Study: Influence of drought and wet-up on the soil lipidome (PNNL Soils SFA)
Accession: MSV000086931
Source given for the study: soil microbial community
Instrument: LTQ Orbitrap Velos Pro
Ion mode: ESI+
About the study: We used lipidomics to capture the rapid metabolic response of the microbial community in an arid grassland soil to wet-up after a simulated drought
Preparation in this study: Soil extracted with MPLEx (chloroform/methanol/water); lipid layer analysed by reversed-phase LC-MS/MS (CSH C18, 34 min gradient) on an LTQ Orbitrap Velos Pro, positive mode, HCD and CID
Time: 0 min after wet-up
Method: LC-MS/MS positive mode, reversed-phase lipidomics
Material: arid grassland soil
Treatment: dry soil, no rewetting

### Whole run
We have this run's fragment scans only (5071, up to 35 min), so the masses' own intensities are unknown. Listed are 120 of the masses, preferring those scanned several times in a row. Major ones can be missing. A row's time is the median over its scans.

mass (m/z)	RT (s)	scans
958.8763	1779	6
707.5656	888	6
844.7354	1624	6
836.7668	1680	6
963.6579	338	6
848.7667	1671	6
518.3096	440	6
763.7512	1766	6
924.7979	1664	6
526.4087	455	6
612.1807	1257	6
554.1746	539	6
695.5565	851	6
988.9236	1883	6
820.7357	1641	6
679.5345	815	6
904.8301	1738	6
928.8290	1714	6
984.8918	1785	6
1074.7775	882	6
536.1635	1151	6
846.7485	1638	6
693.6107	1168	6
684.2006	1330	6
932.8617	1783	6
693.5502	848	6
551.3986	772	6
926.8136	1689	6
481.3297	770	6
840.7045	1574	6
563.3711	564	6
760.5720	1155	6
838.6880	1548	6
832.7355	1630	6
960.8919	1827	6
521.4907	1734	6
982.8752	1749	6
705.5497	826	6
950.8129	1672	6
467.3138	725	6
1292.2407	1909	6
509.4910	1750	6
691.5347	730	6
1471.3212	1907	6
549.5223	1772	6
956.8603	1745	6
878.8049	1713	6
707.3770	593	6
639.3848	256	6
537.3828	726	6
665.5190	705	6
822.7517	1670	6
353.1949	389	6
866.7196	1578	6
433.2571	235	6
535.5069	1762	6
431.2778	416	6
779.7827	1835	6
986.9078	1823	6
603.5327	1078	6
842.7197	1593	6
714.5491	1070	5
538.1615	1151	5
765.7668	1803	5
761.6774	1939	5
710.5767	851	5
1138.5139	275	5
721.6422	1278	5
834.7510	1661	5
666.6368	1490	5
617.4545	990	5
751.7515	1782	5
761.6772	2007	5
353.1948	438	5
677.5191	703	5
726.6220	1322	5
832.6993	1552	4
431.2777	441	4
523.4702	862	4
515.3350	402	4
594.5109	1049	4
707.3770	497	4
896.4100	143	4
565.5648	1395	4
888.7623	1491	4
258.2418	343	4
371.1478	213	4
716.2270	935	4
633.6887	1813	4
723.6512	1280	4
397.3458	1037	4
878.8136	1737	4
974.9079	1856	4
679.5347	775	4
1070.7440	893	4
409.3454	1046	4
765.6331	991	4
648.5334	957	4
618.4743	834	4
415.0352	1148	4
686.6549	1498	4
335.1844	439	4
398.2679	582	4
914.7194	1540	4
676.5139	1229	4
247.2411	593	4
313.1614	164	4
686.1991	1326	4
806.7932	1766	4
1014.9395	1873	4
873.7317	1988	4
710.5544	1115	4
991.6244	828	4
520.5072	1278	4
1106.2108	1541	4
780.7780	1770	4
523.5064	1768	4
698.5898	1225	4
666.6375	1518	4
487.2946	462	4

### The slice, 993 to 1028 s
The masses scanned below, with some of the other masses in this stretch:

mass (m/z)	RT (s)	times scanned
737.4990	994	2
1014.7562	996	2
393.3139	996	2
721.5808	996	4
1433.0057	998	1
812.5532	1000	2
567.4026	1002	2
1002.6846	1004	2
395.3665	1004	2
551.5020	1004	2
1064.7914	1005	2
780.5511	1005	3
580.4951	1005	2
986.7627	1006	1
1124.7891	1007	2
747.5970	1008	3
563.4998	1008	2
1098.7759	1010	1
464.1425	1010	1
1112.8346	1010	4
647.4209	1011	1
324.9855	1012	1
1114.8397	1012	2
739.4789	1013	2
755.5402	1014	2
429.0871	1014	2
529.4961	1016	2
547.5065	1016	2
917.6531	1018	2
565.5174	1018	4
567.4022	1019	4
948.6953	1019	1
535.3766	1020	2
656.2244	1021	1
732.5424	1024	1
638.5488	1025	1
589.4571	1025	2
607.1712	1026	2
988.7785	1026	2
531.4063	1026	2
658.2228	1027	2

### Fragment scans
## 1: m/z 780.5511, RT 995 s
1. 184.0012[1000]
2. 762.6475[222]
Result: Best ion formula, uncertain: C44H79NO8P+.

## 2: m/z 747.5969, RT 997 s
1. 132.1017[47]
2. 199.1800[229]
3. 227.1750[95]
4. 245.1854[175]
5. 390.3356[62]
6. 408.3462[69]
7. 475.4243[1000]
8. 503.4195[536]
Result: Ranked ion formulas (unconfirmed): C41H84N2O7P+, score 0.61. If right, neutral C41H83N2O7P, [M+H]+. If C41H84N2O7P+: peaks explained: 503.4195 C29H60O4P+, 475.4243 C28H60O3P+, 408.3462 C25H46NO3+, 390.3356 C25H44NO2+, 245.1854 C12H25N2O3+, 227.1750 C12H23N2O2+, 199.1800 C11H23N2O+, 132.1017 C6H14NO2+.

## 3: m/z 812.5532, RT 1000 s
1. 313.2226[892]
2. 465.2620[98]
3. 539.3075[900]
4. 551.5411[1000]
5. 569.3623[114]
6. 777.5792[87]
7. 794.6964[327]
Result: Composition C41H82NO12S+; not identified further. This scan alone may not settle the call.
Peak assignments:
  m/z 551.5411 C39H69N+•

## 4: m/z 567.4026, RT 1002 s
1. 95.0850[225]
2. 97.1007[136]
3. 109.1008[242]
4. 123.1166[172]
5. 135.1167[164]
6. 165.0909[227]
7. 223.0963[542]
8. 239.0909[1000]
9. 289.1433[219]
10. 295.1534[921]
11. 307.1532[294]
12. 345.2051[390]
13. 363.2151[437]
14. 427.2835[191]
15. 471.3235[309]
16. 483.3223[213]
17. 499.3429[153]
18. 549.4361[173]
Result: Tentatively Furoadhyperforin B, CCC(C)C(=O)C12C(=O)C3=C(OC(C(C)(C)O)C3)C(CC=C(C)C)(CC(CC=C(C)C)C1(C)CCC=C(C)C)C2=O or a related isomer (C36H54O5, [M+H]+).
Peak assignments:
  m/z 95.0850 C7H11+
  m/z 97.1007 C7H13+
  m/z 109.1008 C8H13+
  m/z 123.1166 C9H15+
  m/z 135.1167 C10H15+
  m/z 165.0909 C10H13O2+
  m/z 223.0963 C12H15O4+
  m/z 239.0909 C12H15O5+
  m/z 289.1433 C17H21O4+
  m/z 295.1534 C16H23O5+
  m/z 307.1532 C17H23O5+
  m/z 345.2051 C21H29O4+
  m/z 363.2151 C21H31O5+
  m/z 427.2835 C27H39O4+
  m/z 471.3235 C33H43O2+
  m/z 483.3223 C34H43O2+

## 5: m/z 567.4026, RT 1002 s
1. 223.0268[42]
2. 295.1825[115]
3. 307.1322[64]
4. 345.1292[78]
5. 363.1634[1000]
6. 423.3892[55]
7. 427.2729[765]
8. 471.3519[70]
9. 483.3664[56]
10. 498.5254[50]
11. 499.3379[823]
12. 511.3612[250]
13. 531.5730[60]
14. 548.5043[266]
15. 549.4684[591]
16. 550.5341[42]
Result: Composition C36H55O5+; not identified further. This scan alone may not settle the call.

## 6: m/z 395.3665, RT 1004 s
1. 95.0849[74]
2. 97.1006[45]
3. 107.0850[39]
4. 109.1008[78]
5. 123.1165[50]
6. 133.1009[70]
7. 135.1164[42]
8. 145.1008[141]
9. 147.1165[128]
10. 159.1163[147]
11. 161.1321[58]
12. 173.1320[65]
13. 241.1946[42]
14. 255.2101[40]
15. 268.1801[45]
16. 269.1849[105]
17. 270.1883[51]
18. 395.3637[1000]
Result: Best ion formula, uncertain: C29H47+. Class: Steroids and steroid derivatives.
Peak assignments:
  m/z 95.0849 C7H11+
  m/z 97.1006 C7H13+
  m/z 107.0850 C8H11+
  m/z 109.1008 C8H13+
  m/z 123.1165 C9H15+
  m/z 133.1009 C10H13+
  m/z 135.1164 C10H15+
  m/z 145.1008 C11H13+
  m/z 147.1165 C11H15+
  m/z 159.1163 C12H15+
  m/z 161.1321 C12H17+
  m/z 173.1320 C13H17+
  m/z 241.1946 C18H25+
  m/z 255.2101 C19H27+
  m/z 395.3637 precursor
Candidates, with the chance of each:
  0.19 Ikshusterol, CCC(CCC(C)C1CCC2C3C(O)C=C4CC(O)CCC4(C)C3CCC12C)C(C)C as [M+H-2H2O]+
  0.04 Stigmast-4-ene-3,6-diol, CCC(CCC(C)C1CCC2C3CC(O)C4=CC(O)CCC4(C)C3CCC12C)C(C)C as [M+H-2H2O]+
  0.04 CCC(CCC(C)C1CCC2C3C=CC4=CC=CCC4(C)C3CCC12C)C(C)C as [M+H]+
  0.73 not listed

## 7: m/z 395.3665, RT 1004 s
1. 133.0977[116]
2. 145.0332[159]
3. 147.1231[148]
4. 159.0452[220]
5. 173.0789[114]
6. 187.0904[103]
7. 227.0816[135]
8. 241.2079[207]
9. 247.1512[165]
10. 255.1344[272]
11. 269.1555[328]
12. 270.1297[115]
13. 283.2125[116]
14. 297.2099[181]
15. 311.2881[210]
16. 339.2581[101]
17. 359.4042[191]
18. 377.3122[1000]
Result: Best ion formula, uncertain: C29H47+. This scan alone may not settle the call. Much of the strong signal is not assigned to this ion.

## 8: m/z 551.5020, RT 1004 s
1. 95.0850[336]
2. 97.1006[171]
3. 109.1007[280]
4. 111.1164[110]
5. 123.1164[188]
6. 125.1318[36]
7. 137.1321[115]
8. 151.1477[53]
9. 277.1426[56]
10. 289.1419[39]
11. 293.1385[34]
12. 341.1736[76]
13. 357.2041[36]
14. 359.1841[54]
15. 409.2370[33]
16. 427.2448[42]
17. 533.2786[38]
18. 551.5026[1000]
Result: Composition C35H67O4+; not identified further. Class: Glycerolipids. This scan alone may not settle the call.
Peak assignments:
  m/z 95.0850 C7H11+
  m/z 97.1006 C7H13+
  m/z 109.1007 C8H13+
  m/z 111.1164 C8H15+
  m/z 123.1164 C9H15+
  m/z 125.1318 C9H17+
  m/z 137.1321 C10H17+
  m/z 151.1477 C11H19+
  m/z 551.5026 precursor

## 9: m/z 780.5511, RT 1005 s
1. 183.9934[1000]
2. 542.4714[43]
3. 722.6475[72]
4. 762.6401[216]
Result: A weak lead: PC 36:5, C44H78NO8P, [M+H]+.

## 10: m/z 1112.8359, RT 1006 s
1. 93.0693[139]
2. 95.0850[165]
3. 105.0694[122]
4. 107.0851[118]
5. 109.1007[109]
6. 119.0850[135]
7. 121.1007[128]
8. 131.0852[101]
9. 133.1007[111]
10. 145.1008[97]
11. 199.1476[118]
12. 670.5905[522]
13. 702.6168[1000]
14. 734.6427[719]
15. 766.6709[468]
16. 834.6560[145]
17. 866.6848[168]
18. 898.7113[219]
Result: Fragments with one fitting formula: 145.1008 C11H13+, 133.1007 C10H13+, 131.0852 C10H11+, 121.1007 C9H13+, 119.0850 C9H11+, 109.1007 C8H13+, 107.0851 C8H11+, 105.0694 C8H9+, 95.0850 C7H11+, 93.0693 C7H9+.

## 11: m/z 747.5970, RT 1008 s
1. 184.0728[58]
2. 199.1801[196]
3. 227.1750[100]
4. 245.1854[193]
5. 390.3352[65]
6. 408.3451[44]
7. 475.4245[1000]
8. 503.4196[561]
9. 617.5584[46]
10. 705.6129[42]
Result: Ranked ion formulas (unconfirmed): C41H84N2O7P+, score 0.59. If right, neutral C41H83N2O7P, [M+H]+. If C41H84N2O7P+: assigned product ions: 503.4196 C29H60O4P+, 475.4245 C28H60O3P+, 408.3451 C25H46NO3+, 390.3352 C25H44NO2+, 245.1854 C12H25N2O3+, 227.1750 C12H23N2O2+, 199.1801 C11H23N2O+, 184.0728 C5H15NO4P+.

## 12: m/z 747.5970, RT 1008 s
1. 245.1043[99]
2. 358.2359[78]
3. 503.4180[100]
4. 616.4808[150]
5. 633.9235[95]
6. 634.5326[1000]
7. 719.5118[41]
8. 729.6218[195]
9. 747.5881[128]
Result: Ranked ion formulas (unconfirmed): C41H84N2O7P+, score 0.23.

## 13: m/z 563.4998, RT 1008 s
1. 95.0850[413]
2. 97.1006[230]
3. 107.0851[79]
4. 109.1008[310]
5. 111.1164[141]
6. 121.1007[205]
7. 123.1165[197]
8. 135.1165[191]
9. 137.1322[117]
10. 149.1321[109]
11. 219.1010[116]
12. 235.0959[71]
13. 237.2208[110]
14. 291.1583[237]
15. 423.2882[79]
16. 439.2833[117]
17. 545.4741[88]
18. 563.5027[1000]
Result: Best ion formula, uncertain: C36H67O4+.
Peak assignments:
  m/z 95.0850 C7H11+
  m/z 97.1006 C7H13+
  m/z 107.0851 C8H11+
  m/z 109.1008 C8H13+
  m/z 111.1164 C8H15+
  m/z 121.1007 C9H13+
  m/z 123.1165 C9H15+
  m/z 135.1165 C10H15+
  m/z 137.1322 C10H17+
  m/z 149.1321 C11H17+
  m/z 237.2208 C16H29O+
  m/z 563.5027 precursor

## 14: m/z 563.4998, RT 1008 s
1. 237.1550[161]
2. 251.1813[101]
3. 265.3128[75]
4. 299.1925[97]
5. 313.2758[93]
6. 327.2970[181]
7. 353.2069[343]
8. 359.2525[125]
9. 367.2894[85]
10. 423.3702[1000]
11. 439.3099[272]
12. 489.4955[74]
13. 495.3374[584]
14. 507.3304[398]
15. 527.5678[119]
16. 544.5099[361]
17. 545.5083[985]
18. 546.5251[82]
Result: Composition C36H67O4+; not identified further. This scan alone may not settle the call. Much of the strong signal is not assigned to this ion.

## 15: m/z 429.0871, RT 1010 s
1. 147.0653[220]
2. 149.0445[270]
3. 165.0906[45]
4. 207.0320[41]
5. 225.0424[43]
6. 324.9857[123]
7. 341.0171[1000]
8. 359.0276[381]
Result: Reads as siloxane background ion.

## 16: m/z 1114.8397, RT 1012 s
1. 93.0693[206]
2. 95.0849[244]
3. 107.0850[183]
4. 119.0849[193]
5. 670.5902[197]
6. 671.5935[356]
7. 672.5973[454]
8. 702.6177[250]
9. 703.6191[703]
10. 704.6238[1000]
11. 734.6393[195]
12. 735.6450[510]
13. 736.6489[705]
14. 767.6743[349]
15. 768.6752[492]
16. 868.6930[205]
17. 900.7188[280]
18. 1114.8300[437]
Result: Fragments with one fitting formula: 119.0849 C9H11+, 107.0850 C8H11+, 95.0849 C7H11+, 93.0693 C7H9+.

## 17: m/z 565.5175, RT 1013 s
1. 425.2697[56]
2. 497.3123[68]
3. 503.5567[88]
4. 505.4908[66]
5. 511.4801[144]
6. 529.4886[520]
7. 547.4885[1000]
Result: Best ion formula, uncertain: C36H69O4+. Much of the strong signal is not assigned to this ion.

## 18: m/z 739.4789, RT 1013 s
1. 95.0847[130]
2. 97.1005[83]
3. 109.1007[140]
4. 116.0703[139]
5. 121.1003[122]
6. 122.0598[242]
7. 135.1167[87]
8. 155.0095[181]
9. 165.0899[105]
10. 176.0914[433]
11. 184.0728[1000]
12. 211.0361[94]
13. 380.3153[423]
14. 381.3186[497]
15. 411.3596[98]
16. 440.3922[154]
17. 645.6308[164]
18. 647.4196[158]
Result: Fragments with one fitting formula: 135.1167 C10H15+, 122.0598 C7H8NO+, 121.1003 C9H13+, 116.0703 C5H10NO2+, 109.1007 C8H13+, 97.1005 C7H13+, 95.0847 C7H11+.

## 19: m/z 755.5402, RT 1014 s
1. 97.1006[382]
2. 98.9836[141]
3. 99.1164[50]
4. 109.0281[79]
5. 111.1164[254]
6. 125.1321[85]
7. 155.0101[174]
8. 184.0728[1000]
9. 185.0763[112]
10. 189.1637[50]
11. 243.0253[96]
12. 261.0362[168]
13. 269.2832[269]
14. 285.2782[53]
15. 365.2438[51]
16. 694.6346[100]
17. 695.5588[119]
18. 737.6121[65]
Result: Fragments with one fitting formula: 125.1321 C9H17+, 111.1164 C8H15+, 109.0281 C6H5O2+, 97.1006 C7H13+.

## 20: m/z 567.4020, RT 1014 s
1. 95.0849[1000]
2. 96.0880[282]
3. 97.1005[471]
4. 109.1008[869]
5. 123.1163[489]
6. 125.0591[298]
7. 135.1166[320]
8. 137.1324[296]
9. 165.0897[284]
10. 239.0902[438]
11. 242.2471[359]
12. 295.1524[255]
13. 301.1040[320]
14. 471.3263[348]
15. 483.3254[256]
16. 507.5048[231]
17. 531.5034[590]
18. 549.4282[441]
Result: Tentatively Furoadhyperforin B, CCC(C)C(=O)C12C(=O)C3=C(OC(C(C)(C)O)C3)C(CC=C(C)C)(CC(CC=C(C)C)C1(C)CCC=C(C)C)C2=O or a related isomer (C36H54O5, [M+H]+). This scan alone may not settle the call.
Peak assignments:
  m/z 95.0849 C7H11+
  m/z 97.1005 C7H13+
  m/z 109.1008 C8H13+
  m/z 123.1163 C9H15+
  m/z 125.0591 C7H9O2+
  m/z 135.1166 C10H15+
  m/z 137.1324 C10H17+
  m/z 165.0897 C10H13O2+
  m/z 239.0902 C12H15O5+
  m/z 295.1524 C16H23O5+
  m/z 471.3263 C33H43O2+
  m/z 483.3254 C34H43O2+

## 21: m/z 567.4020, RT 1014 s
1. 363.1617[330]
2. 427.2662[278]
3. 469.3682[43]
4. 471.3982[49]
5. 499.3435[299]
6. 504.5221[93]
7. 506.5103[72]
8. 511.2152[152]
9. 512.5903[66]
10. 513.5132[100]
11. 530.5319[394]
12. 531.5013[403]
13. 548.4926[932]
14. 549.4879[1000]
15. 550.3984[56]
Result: Composition C36H55O5+; not identified further. This scan alone may not settle the call. Much of the strong signal is not assigned to this ion.

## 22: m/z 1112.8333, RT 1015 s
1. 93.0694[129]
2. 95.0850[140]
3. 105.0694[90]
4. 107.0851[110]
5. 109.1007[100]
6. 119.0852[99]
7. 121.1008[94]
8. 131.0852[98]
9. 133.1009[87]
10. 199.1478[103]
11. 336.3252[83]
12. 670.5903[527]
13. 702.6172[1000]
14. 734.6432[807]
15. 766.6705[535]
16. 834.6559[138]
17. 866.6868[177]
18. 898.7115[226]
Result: Fragments with one fitting formula: 133.1009 C10H13+, 131.0852 C10H11+, 121.1008 C9H13+, 119.0852 C9H11+, 109.1007 C8H13+, 107.0851 C8H11+, 105.0694 C8H9+, 95.0850 C7H11+, 93.0694 C7H9+.

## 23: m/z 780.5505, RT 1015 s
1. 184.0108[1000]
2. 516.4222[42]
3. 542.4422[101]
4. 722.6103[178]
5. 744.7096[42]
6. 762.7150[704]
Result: Best ion formula, uncertain: C44H79NO8P+. Much of the strong signal is not assigned to this ion.

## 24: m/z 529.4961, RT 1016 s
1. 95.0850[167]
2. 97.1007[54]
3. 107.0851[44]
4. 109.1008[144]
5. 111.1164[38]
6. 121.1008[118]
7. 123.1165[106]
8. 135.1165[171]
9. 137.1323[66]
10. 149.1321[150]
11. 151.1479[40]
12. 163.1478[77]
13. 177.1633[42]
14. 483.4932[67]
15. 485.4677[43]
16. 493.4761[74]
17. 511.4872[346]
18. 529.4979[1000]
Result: Best ion formula, uncertain: C36H65O2+.
Peak assignments:
  m/z 95.0850 C7H11+
  m/z 97.1007 C7H13+
  m/z 107.0851 C8H11+
  m/z 109.1008 C8H13+
  m/z 111.1164 C8H15+
  m/z 121.1008 C9H13+
  m/z 123.1165 C9H15+
  m/z 135.1165 C10H15+
  m/z 137.1323 C10H17+
  m/z 149.1321 C11H17+
  m/z 151.1479 C11H19+
  m/z 163.1478 C12H19+
  m/z 177.1633 C13H21+
  m/z 483.4932 C35H63+ (loss of CH2O2)
  m/z 485.4677 C34H61O+ (loss of C2H4O)
  m/z 493.4761 C36H61+ (loss of 2 H2O)
  m/z 511.4872 C36H63O+ (loss of H2O)
  m/z 529.4979 precursor

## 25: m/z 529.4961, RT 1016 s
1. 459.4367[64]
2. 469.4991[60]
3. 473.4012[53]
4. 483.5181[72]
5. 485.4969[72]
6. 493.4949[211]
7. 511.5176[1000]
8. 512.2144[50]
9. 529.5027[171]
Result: Best ion formula, uncertain: C36H65O2+. This scan alone may not settle the call. Much of the strong signal is not assigned to this ion.

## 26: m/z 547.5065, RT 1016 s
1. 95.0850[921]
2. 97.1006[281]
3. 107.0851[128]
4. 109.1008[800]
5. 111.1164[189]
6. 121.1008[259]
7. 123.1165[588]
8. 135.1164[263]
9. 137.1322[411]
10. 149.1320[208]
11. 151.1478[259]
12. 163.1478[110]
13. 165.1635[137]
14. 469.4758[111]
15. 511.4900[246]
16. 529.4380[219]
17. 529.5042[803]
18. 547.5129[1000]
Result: Fragments with one fitting formula: 165.1635 C12H21+, 163.1478 C12H19+, 151.1478 C11H19+, 149.1320 C11H17+, 137.1322 C10H17+, 135.1164 C10H15+, 123.1165 C9H15+, 121.1008 C9H13+, 111.1164 C8H15+, 109.1008 C8H13+, 107.0851 C8H11+, 97.1006 C7H13+, 95.0850 C7H11+.

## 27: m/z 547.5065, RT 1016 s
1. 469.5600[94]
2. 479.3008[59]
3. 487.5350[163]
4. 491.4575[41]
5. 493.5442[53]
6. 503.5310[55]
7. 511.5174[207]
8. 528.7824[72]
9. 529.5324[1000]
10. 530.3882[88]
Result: Best ion formula, uncertain: C36H67O3+. This scan alone may not settle the call. Much of the strong signal is not assigned to this ion.

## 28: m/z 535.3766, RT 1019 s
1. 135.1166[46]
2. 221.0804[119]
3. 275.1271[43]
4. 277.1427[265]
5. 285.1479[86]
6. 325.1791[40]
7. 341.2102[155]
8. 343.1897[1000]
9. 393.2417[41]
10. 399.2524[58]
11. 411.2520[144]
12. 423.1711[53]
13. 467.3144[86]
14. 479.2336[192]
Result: Best ion formula, uncertain: C35H51O4+.
Peak assignments:
  m/z 135.1166 C10H15+
  m/z 221.0804 C12H13O4+
  m/z 275.1271 C16H19O4+
  m/z 277.1427 C16H21O4+
  m/z 285.1479 C18H21O3+
  m/z 325.1791 C21H25O3+
  m/z 341.2102 C22H29O3+
  m/z 343.1897 C21H27O4+
  m/z 393.2417 C26H33O3+
  m/z 399.2524 C25H35O4+
  m/z 411.2520 C26H35O4+
  m/z 467.3144 C30H43O4+ (loss of C5H8)

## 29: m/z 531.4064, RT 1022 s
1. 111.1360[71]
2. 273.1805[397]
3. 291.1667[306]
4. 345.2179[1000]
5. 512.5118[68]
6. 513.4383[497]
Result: Best ion formula, uncertain: C30H59O5S+. This scan alone may not settle the call. Much of the strong signal is not assigned to this ion.

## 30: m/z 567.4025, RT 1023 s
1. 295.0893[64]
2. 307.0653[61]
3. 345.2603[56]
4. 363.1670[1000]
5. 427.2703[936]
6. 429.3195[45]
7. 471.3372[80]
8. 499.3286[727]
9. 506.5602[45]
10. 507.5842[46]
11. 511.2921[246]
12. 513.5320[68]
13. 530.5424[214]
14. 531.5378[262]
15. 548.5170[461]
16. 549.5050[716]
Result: Composition C36H55O5+; not identified further. This scan alone may not settle the call. Much of the strong signal is not assigned to this ion.

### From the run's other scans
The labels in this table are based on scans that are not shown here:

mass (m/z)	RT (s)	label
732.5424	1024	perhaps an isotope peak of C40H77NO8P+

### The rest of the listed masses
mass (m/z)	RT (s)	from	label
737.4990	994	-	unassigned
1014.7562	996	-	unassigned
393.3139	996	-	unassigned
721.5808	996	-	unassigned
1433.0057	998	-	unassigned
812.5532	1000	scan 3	probably C41H82NO12S+
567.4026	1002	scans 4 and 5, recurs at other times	tentatively Furoadhyperforin B or an isomer, C36H54O5 [M+H]+ (perhaps background, or a peak's tail)
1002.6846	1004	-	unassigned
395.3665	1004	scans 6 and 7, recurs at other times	tentatively C29H47+ (perhaps background, or a peak's tail)
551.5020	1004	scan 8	probably C35H67O4+
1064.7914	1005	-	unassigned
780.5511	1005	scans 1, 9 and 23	tentatively PC 36:5, C44H78NO8P [M+H]+
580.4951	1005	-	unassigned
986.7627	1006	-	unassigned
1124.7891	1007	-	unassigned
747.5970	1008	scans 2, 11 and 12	unassigned
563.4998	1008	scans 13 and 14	tentatively C36H67O4+
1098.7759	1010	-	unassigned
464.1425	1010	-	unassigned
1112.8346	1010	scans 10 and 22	unassigned
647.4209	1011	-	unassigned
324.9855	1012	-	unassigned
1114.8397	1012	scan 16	unassigned
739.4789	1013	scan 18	unassigned
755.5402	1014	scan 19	unassigned
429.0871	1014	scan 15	probably a siloxane background ion
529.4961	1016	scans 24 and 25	tentatively C36H65O2+
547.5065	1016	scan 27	tentatively C36H67O3+ (the spectrum may be mixed)
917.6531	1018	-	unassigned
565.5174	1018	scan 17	tentatively C36H69O4+ (the spectrum may be mixed)
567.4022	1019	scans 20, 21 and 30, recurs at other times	tentatively Furoadhyperforin B or an isomer, C36H54O5 [M+H]+ (perhaps background, or a peak's tail)
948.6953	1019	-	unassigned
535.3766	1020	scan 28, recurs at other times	tentatively C35H51O4+ (perhaps background, or a peak's tail)
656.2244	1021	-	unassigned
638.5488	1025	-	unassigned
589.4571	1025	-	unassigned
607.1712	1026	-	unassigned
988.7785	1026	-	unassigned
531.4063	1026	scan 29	tentatively C30H59O5S+ (the spectrum may be mixed)
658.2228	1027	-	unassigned